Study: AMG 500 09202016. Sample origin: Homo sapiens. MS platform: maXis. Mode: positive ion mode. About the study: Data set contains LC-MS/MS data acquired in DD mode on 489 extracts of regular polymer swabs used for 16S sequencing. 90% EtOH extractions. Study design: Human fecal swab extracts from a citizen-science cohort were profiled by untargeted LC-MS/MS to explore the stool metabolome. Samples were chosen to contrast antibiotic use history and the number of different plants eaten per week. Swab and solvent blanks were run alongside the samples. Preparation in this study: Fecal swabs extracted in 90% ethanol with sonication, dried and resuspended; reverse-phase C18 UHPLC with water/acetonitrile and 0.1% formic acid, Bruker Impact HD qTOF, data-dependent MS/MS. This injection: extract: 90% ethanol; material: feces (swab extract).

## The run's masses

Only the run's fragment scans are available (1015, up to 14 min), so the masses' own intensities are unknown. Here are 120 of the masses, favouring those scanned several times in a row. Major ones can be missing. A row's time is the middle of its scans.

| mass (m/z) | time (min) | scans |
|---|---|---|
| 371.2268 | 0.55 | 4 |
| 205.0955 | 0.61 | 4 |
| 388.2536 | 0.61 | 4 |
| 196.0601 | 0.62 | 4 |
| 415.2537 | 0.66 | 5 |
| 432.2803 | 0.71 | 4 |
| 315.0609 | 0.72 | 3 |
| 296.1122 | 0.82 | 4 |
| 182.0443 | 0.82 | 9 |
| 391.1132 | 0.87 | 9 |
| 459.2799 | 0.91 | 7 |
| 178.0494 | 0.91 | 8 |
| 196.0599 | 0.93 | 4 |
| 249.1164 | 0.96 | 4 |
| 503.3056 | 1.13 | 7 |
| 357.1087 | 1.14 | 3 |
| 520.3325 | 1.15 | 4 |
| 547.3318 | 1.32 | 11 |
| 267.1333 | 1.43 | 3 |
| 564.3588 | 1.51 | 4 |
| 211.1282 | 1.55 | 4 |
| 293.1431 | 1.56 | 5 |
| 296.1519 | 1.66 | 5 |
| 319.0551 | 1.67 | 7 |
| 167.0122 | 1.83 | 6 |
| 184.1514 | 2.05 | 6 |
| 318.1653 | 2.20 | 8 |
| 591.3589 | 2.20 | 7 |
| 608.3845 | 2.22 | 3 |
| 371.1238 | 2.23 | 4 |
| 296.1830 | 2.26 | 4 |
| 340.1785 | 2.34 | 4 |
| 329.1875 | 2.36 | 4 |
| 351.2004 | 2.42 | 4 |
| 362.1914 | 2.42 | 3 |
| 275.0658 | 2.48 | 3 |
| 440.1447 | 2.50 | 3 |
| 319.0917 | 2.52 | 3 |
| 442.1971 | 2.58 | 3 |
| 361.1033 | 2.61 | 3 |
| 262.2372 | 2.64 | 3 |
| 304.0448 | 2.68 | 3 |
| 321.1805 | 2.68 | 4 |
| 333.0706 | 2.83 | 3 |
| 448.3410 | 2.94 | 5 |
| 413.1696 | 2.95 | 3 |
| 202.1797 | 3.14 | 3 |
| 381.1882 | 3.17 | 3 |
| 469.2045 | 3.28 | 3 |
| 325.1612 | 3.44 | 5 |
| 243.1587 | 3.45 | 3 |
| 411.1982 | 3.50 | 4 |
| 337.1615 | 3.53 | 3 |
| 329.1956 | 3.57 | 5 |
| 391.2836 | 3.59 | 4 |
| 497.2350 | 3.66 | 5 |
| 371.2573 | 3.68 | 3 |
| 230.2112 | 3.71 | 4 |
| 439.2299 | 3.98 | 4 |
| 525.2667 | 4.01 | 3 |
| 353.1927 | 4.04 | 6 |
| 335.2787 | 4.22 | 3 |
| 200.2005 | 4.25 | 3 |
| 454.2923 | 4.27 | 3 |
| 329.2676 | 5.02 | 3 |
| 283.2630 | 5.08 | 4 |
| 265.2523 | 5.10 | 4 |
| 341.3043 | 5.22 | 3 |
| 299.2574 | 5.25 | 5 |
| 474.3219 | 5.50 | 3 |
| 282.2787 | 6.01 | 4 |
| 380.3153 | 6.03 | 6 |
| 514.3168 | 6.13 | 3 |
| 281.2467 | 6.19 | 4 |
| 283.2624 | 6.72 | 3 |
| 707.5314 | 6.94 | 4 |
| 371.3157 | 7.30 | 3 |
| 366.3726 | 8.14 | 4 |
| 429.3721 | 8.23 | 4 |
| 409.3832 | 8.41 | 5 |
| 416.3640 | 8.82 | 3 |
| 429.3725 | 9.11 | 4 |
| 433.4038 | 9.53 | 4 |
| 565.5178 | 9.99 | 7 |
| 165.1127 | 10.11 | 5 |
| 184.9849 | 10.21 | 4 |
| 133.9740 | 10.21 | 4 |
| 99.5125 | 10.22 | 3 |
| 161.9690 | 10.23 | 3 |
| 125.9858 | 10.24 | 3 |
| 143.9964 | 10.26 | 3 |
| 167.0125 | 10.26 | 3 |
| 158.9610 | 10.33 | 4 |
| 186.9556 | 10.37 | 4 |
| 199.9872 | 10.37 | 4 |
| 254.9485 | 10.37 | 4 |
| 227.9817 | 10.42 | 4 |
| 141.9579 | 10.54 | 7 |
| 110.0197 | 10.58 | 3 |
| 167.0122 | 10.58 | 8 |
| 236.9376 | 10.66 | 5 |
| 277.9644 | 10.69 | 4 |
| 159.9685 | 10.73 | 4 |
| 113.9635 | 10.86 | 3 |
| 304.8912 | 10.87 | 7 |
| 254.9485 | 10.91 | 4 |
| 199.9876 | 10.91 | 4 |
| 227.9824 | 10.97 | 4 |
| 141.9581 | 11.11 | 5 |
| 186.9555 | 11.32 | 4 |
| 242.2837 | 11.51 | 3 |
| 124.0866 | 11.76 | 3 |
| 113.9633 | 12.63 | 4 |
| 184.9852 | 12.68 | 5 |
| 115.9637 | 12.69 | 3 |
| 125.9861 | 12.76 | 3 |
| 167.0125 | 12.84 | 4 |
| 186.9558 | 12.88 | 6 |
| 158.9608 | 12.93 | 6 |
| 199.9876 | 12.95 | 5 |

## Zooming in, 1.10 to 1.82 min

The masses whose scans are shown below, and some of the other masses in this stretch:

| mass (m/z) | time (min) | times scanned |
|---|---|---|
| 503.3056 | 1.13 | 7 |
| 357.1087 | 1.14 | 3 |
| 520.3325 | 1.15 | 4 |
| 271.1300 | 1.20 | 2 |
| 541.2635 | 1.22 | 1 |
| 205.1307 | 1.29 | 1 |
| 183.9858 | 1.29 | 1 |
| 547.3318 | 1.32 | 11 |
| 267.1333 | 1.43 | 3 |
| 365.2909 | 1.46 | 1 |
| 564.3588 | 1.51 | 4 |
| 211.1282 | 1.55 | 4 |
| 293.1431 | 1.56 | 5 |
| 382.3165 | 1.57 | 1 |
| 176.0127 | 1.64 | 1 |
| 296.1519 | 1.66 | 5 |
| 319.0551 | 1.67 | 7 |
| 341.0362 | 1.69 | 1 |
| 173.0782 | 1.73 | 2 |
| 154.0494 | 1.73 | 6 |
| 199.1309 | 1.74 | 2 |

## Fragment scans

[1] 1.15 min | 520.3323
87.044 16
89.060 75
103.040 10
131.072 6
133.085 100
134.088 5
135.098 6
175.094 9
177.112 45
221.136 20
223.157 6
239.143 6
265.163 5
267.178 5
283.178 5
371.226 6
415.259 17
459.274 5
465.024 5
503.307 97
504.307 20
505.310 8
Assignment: Likely undecaethylene glycol, OCCOCCOCCOCCOCCOCCOCCOCCOCCOCCOCCO (C22H46O12, [M+NH4]+). Class: Organooxygen compounds.
Assigned peaks:
- 503.307 = C22H47O12+ (NH3 lost)
- 371.226 = C16H35O9+ (piece *OCCOCCOCCOCCOCCOCCOCCOCCO)
- 267.178 = C12H27O6+ (piece *CCOCCOCCOCCOCCOCCO)
- 265.163 = C12H25O6+ (piece *CCOCCOCCOCCOCCOCCO)
- 239.143 = C17H19O+
- 177.112 = C8H17O4+ (piece *CCOCCOCCOCCO)
- 133.085 = C6H13O3+ (piece *CCOCCOCCO)
- 89.060 = C4H9O2+ (piece *CCOCCO)
- 87.044 = C4H7O2+
Chance of each structure for C22H46O12 [M+NH4]+:
- undecaethylene glycol, OCCOCCOCCOCCOCCOCCOCCOCCOCCOCCOCCO (0.83)
- none of these (0.17)

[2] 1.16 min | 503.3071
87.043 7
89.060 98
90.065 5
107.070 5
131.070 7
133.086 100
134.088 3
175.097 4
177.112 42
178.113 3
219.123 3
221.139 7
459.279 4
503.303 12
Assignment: Comes out with scan 1, and the two masses fit one molecule, C22H46O12, as [M+NH4]+ there and [M+H]+ here. Putatively undecaethylene glycol (C22H46O12, [M+H]+): OCCOCCOCCOCCOCCOCCOCCOCCOCCOCCOCCO. Belongs to Organic oxygen compounds / Organooxygen compounds.
Assigned peaks:
- 503.303 = C22H47O12+ precursor
- 221.139 = C10H21O5+ (piece *CCOCCOCCOCCOCCO)
- 177.112 = C8H17O4+ (piece *CCOCCOCCOCCO)
- 175.097 = C8H15O4+
- 133.086 = C6H13O3+ (piece *CCOCCOCCO)
- 131.070 = C6H11O3+
- 107.070 = C4H11O3+ (piece *OCCOCCO)
- 89.060 = C4H9O2+ (piece *CCOCCO)
- 87.043 = C4H7O2+

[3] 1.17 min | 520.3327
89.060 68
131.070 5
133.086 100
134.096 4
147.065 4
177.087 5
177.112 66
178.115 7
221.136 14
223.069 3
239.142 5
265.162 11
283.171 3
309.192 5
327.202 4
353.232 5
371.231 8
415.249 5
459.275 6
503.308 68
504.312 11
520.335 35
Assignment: Likely undecaethylene glycol, OCCOCCOCCOCCOCCOCCOCCOCCOCCOCCOCCO (C22H46O12, [M+NH4]+). Class: Organooxygen compounds.
Assigned peaks:
- 520.335 = C22H50NO12+ precursor
- 265.162 = C12H25O6+ (piece *CCOCCOCCOCCOCCOCCO)
- 239.142 = C17H19O+
- 177.112 = C8H17O4+ (piece *CCOCCOCCOCCO)
- 133.086 = C6H13O3+ (piece *CCOCCOCCO)
- 131.070 = C6H11O3+
- 89.060 = C4H9O2+ (piece *CCOCCO)
Chance of each structure for C22H46O12 [M+NH4]+:
- undecaethylene glycol, OCCOCCOCCOCCOCCOCCOCCOCCOCCOCCOCCO (0.83)
- none of these (0.17)

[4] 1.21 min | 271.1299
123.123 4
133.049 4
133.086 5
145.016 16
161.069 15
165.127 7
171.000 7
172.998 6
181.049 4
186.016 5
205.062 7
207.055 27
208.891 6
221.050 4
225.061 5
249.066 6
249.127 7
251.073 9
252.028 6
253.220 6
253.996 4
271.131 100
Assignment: Low-mass fragments fit 165.127 C11H17O+, 133.086 C6H13O3+.

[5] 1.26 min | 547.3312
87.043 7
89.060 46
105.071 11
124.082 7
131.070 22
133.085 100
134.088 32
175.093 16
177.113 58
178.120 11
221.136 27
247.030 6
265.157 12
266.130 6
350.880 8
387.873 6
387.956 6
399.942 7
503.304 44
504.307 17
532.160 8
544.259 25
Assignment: Likely dodecaethylene glycol, OCCOCCOCCOCCOCCOCCOCCOCCOCCOCCOCCOCCO (C24H50O13, [M+H]+). Class: Organooxygen compounds.
Assigned peaks:
- 503.304 = C22H47O12+ (C2H4O lost)
- 265.157 = C19H21O+
- 133.085 = C6H13O3+ (piece *CCOCCOCCO)
- 131.070 = C6H11O3+
- 89.060 = C4H9O2+ (piece *CCOCCO)
- 87.043 = C4H7O2+
Chance of each structure for C24H50O13 [M+H]+:
- dodecaethylene glycol, OCCOCCOCCOCCOCCOCCOCCOCCOCCOCCOCCOCCO (0.82)
- OCCOCCOCCOCCOCCOCCCCOCCOCCOCCOCCOCCOO (0.08)
- COC(COCCOCCOCCOCCOCCOCCOCCOCCOCCOCCO)OC (0.03)
- none of these (0.07)

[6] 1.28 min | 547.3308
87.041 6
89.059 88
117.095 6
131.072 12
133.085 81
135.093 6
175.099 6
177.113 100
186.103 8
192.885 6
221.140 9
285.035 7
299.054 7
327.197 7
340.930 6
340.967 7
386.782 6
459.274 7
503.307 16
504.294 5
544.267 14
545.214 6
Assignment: Likely dodecaethylene glycol, OCCOCCOCCOCCOCCOCCOCCOCCOCCOCCOCCOCCO (C24H50O13, [M+H]+). Class: Organooxygen compounds.
Assigned peaks:
- 503.307 = C22H47O12+ (C2H4O lost)
- 177.113 = C8H17O4+ (piece *CCOCCOCCOCCO)
- 133.085 = C6H13O3+ (piece *CCOCCOCCO)
- 89.059 = C4H9O2+ (piece *CCOCCO)
Chance of each structure for C24H50O13 [M+H]+:
- dodecaethylene glycol, OCCOCCOCCOCCOCCOCCOCCOCCOCCOCCOCCOCCO (0.83)
- OCCOCCOCCOCCOCCOCCCCOCCOCCOCCOCCOCCOO (0.04)
- none of these (0.13)

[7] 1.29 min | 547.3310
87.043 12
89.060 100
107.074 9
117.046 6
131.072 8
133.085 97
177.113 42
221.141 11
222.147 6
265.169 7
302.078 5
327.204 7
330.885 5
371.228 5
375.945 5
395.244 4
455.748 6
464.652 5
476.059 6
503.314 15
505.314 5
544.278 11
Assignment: Likely dodecaethylene glycol, OCCOCCOCCOCCOCCOCCOCCOCCOCCOCCOCCOCCO (C24H50O13, [M+H]+). Class: Organooxygen compounds. A better scan would help confirm this.
Assigned peaks:
- 371.228 = C16H35O9+ (piece *OCCOCCOCCOCCOCCOCCOCCOCCO)
- 177.113 = C8H17O4+ (piece *CCOCCOCCOCCO)
- 133.085 = C6H13O3+ (piece *CCOCCOCCO)
- 89.060 = C4H9O2+ (piece *CCOCCO)
- 87.043 = C4H7O2+
Chance of each structure for C24H50O13 [M+H]+:
- dodecaethylene glycol, OCCOCCOCCOCCOCCOCCOCCOCCOCCOCCOCCOCCO (0.76)
- OCCOCCOCCOCCOCCOCCCCOCCOCCOCCOCCOCCOO (0.04)
- none of these (0.20)

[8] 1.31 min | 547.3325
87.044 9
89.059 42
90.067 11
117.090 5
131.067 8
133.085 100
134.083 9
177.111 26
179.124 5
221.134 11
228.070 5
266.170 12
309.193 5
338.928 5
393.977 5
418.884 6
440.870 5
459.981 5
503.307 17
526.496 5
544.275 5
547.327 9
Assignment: Likely dodecaethylene glycol, OCCOCCOCCOCCOCCOCCOCCOCCOCCOCCOCCOCCO (C24H50O13, [M+H]+). Class: Organooxygen compounds.
Assigned peaks:
- 547.327 = C24H51O13+ precursor
- 503.307 = C22H47O12+ (C2H4O lost)
- 177.111 = C8H17O4+ (piece *CCOCCOCCOCCO)
- 133.085 = C6H13O3+ (piece *CCOCCOCCO)
- 89.059 = C4H9O2+ (piece *CCOCCO)
- 87.044 = C4H7O2+
Chance of each structure for C24H50O13 [M+H]+:
- dodecaethylene glycol, OCCOCCOCCOCCOCCOCCOCCOCCOCCOCCOCCOCCO (0.82)
- none of these (0.18)

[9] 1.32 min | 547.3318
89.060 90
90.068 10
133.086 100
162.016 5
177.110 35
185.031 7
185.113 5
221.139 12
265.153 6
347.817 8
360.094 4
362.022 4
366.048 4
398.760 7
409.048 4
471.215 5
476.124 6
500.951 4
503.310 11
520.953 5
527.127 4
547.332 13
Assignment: Likely dodecaethylene glycol, OCCOCCOCCOCCOCCOCCOCCOCCOCCOCCOCCOCCO (C24H50O13, [M+H]+). Class: Organooxygen compounds.
Assigned peaks:
- 547.332 = C24H51O13+ precursor
- 221.139 = C10H21O5+ (piece *CCOCCOCCOCCOCCO)
- 133.086 = C6H13O3+ (piece *CCOCCOCCO)
- 89.060 = C4H9O2+ (piece *CCOCCO)
Chance of each structure for C24H50O13 [M+H]+:
- dodecaethylene glycol, OCCOCCOCCOCCOCCOCCOCCOCCOCCOCCOCCOCCO (0.82)
- OCCOCCOCCOCCOCCOCCCCOCCOCCOCCOCCOCCOO (0.04)
- none of these (0.14)

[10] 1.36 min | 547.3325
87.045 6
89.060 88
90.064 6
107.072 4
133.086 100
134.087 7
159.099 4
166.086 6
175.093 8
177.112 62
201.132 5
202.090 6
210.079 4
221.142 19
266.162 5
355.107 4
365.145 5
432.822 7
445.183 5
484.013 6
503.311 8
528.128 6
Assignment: Likely dodecaethylene glycol, OCCOCCOCCOCCOCCOCCOCCOCCOCCOCCOCCOCCO (C24H50O13, [M+H]+). Class: Organooxygen compounds.
Assigned peaks:
- 177.112 = C8H17O4+ (piece *CCOCCOCCOCCO)
- 133.086 = C6H13O3+ (piece *CCOCCOCCO)
- 89.060 = C4H9O2+ (piece *CCOCCO)
- 87.045 = C4H7O2+
Chance of each structure for C24H50O13 [M+H]+:
- dodecaethylene glycol, OCCOCCOCCOCCOCCOCCOCCOCCOCCOCCOCCOCCO (0.84)
- OCCOCCOCCOCCOCCOCCCCOCCOCCOCCOCCOCCOO (0.04)
- none of these (0.12)

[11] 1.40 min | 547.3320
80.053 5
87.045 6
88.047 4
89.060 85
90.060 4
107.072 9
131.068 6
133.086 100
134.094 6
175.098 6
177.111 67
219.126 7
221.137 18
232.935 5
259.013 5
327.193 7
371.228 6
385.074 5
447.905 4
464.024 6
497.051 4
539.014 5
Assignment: [M+H]+ of C24H50O13; best candidate, uncertain: dodecaethylene glycol, OCCOCCOCCOCCOCCOCCOCCOCCOCCOCCOCCOCCO. Class: Organooxygen compounds.
Assigned peaks:
- 371.228 = C16H35O9+
- 221.137 = C10H21O5+
- 177.111 = C8H17O4+
- 133.086 = C6H13O3+
- 89.060 = C4H9O2+
Chance of each structure for C24H50O13 [M+H]+:
- dodecaethylene glycol, OCCOCCOCCOCCOCCOCCOCCOCCOCCOCCOCCOCCO (0.67)
- none of these (0.33)

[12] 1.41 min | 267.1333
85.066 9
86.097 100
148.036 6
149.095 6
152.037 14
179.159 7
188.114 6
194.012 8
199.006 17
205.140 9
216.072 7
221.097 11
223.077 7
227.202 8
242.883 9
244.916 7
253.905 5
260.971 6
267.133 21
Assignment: Low-mass fragments fit 86.097 C5H12N+. Tentative formulas, best first: C13H19N2O4+, score 0.08.

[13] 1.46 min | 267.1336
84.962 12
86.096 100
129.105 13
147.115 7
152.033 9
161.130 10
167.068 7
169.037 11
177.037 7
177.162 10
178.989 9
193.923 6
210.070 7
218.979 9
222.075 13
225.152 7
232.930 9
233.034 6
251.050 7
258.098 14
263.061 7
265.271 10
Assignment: Ion formula probably C13H19N2O4+.
Assigned peaks:
- 222.075 = C11H12NO4+ (C2H7N lost)
- 169.037 = C7H7NO4+•
- 152.033 = C7H6NO3+
- 86.096 = C5H12N+

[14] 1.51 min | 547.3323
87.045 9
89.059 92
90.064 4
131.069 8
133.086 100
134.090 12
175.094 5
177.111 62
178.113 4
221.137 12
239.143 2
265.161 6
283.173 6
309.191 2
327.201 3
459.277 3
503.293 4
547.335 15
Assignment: [M+H]+ of C24H50O13; best candidate, uncertain: dodecaethylene glycol, OCCOCCOCCOCCOCCOCCOCCOCCOCCOCCOCCOCCO. Class: Organooxygen compounds.
Assigned peaks:
- 547.335 = C24H51O13+ precursor
- 221.137 = C10H21O5+
- 177.111 = C8H17O4+
- 133.086 = C6H13O3+
- 89.059 = C4H9O2+
Chance of each structure for C24H50O13 [M+H]+:
- dodecaethylene glycol, OCCOCCOCCOCCOCCOCCOCCOCCOCCOCCOCCOCCO (0.70)
- none of these (0.30)

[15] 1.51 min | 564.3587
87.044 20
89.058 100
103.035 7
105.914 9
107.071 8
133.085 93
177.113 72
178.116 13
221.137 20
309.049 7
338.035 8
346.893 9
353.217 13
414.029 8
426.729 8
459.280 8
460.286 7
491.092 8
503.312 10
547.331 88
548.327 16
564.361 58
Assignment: Likely dodecaethylene glycol, OCCOCCOCCOCCOCCOCCOCCOCCOCCOCCOCCOCCO (C24H50O13, [M+NH4]+). A better scan would help confirm this.
Assigned peaks:
- 564.361 = C24H54NO13+ precursor
- 548.327 = C23H50NO13+ (CH4 lost)
- 547.331 = C24H51O13+ (NH3 lost)
- 459.280 = C20H43O11+ (piece *OCCOCCOCCOCCOCCOCCOCCOCCOCCOCCO)
- 221.137 = C10H21O5+ (piece *CCOCCOCCOCCOCCO)
- 133.085 = C6H13O3+ (piece *CCOCCOCCO)
- 107.071 = C4H11O3+ (piece *OCCOCCO)
- 89.058 = C4H9O2+ (piece *CCOCCO)
- 87.044 = C4H7O2+
Chance of each structure for C24H50O13 [M+NH4]+:
- dodecaethylene glycol, OCCOCCOCCOCCOCCOCCOCCOCCOCCOCCOCCOCCO (0.79)
- OCCOCCOCCOCCOCCOCCCCOCCOCCOCCOCCOCCOO (0.03)
- none of these (0.18)

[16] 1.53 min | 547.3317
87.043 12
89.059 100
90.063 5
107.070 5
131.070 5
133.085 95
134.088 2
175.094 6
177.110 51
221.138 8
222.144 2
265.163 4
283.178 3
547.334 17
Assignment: [M+H]+ of C24H50O13; best candidate, uncertain: dodecaethylene glycol, OCCOCCOCCOCCOCCOCCOCCOCCOCCOCCOCCOCCO. Class: Organooxygen compounds.
Assigned peaks:
- 547.334 = C24H51O13+ precursor
- 221.138 = C10H21O5+
- 133.085 = C6H13O3+
- 131.070 = C6H11O3+
- 107.070 = C4H11O3+
- 89.059 = C4H9O2+
- 87.043 = C4H7O2+
Chance of each structure for C24H50O13 [M+H]+:
- dodecaethylene glycol, OCCOCCOCCOCCOCCOCCOCCOCCOCCOCCOCCOCCO (0.70)
- none of these (0.30)

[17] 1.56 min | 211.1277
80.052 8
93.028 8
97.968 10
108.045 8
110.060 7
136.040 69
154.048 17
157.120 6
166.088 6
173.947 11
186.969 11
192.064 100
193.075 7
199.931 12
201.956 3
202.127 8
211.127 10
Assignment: Unassigned.

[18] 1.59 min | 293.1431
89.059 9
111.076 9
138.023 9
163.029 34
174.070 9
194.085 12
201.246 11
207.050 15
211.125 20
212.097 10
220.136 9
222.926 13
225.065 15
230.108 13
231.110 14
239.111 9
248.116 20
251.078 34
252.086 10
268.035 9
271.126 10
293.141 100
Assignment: Neutral losses: 3 H2O to 239.111. Low-mass fragments fit 89.059 C4H9O2+.

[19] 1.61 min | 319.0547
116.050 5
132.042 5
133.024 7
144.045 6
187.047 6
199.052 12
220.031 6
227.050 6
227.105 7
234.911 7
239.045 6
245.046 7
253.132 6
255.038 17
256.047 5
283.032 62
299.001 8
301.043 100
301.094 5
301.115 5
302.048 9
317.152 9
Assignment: Neutral losses: H2O to 301.043, CH2O2 + H2O to 255.038. Tentative formulas, best first: C15H12FN2O3S+, score 0.80. Top candidate: [M+H]+ of C15H11FN2O3S. If C15H12FN2O3S+: fragment formulas: 301.043 C15H10FN2O2S+, 283.032 C15H8FN2OS+, 255.038 C14H8FN2S+, 239.045 C13H7N2O3+, 227.050 C14H8FO2+, 199.052 C8H8FN2O3+, 144.045 C6H7FNO2+.

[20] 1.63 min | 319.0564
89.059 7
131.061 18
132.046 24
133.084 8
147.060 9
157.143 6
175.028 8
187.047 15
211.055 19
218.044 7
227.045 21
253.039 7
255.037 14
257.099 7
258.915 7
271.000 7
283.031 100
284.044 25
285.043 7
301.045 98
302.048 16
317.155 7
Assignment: Neutral losses: H2O to 301.045. Low-mass fragments fit 89.059 C4H9O2+.

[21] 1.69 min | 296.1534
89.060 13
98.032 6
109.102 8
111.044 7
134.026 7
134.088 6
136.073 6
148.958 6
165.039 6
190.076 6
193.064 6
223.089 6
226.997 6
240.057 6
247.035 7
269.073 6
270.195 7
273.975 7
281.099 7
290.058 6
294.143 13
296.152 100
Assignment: Low-mass fragments fit 109.102 C8H13+.

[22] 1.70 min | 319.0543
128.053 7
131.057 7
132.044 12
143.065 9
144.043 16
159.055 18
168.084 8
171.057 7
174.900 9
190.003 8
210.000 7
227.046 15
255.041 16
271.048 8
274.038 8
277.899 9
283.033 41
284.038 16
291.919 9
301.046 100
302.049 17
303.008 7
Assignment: Neutral losses: 2 H2O to 283.033. Tentative formulas, best first: C14H11N2O7+, score 0.57. Top candidate: [M+H]+ of C14H10N2O7. If C14H11N2O7+: peaks explained: 301.046 C14H9N2O6+, 255.041 C13H7N2O4+, 227.046 C12H7N2O3+, 159.055 C9H7N2O+, 144.043 C9H6NO+, 132.044 C8H6NO+.

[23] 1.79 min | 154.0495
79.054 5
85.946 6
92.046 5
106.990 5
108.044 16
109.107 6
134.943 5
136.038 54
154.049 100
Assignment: C7H8NO3+; most likely C7H7NO3 as [M+H]+. No structure assigned.
Assigned peaks:
- 154.049 = C7H8NO3+ precursor
- 136.038 = C7H6NO2+ (H2O lost)
- 108.044 = C6H6NO+ (CH2O2 lost)
- 79.054 = C6H7+ (CHNO3 lost)
Chance of each structure for C7H7NO3 [M+H]+:
- 5-Aminosalicylic acid, Nc1ccc(O)c(C(=O)O)c1 (0.19)
- 3-Hydroxyanthranilic acid, Nc1c(O)cccc1C(=O)O (0.07)
- 4-aminosalicylic acid, Nc1ccc(C(=O)O)c(O)c1 (0.07)
- none of these (0.67)

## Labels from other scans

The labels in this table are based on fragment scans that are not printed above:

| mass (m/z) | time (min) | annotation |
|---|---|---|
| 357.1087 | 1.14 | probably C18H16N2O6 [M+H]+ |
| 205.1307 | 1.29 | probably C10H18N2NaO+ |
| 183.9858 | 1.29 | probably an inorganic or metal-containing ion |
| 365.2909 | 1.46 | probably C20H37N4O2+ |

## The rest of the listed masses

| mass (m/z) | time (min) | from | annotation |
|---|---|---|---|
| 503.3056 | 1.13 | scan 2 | putatively undecaethylene glycol, C22H46O12 [M+H]+, usually a lab contaminant |
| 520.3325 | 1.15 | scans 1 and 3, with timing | probably [M+NH4]+ of the molecule that gives 503.3056 (putatively undecaethylene glycol), usually a lab contaminant |
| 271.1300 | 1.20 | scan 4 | unknown |
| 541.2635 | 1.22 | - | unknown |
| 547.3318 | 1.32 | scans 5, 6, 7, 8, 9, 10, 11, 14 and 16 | likely dodecaethylene glycol, C24H50O13 [M+H]+, usually a lab contaminant |
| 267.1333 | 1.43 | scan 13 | tentatively C13H19N2O4+ |
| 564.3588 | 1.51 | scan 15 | likely dodecaethylene glycol, C24H50O13 [M+NH4]+, usually a lab contaminant |
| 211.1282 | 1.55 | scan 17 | unknown |
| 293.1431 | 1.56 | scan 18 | unknown |
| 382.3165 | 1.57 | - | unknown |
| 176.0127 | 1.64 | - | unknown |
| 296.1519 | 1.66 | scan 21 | unknown |
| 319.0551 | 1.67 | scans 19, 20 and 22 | unknown |
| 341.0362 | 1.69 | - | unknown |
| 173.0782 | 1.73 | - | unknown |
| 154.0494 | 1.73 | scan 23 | probably C7H7NO3 [M+H]+ |
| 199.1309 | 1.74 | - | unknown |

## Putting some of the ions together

- At 1.13 min, 2 masses probably come from one molecule, putatively undecaethylene glycol (C22H46O12), usually a lab contaminant: 503.3056 [M+H]+ and 520.3325 [M+NH4]+.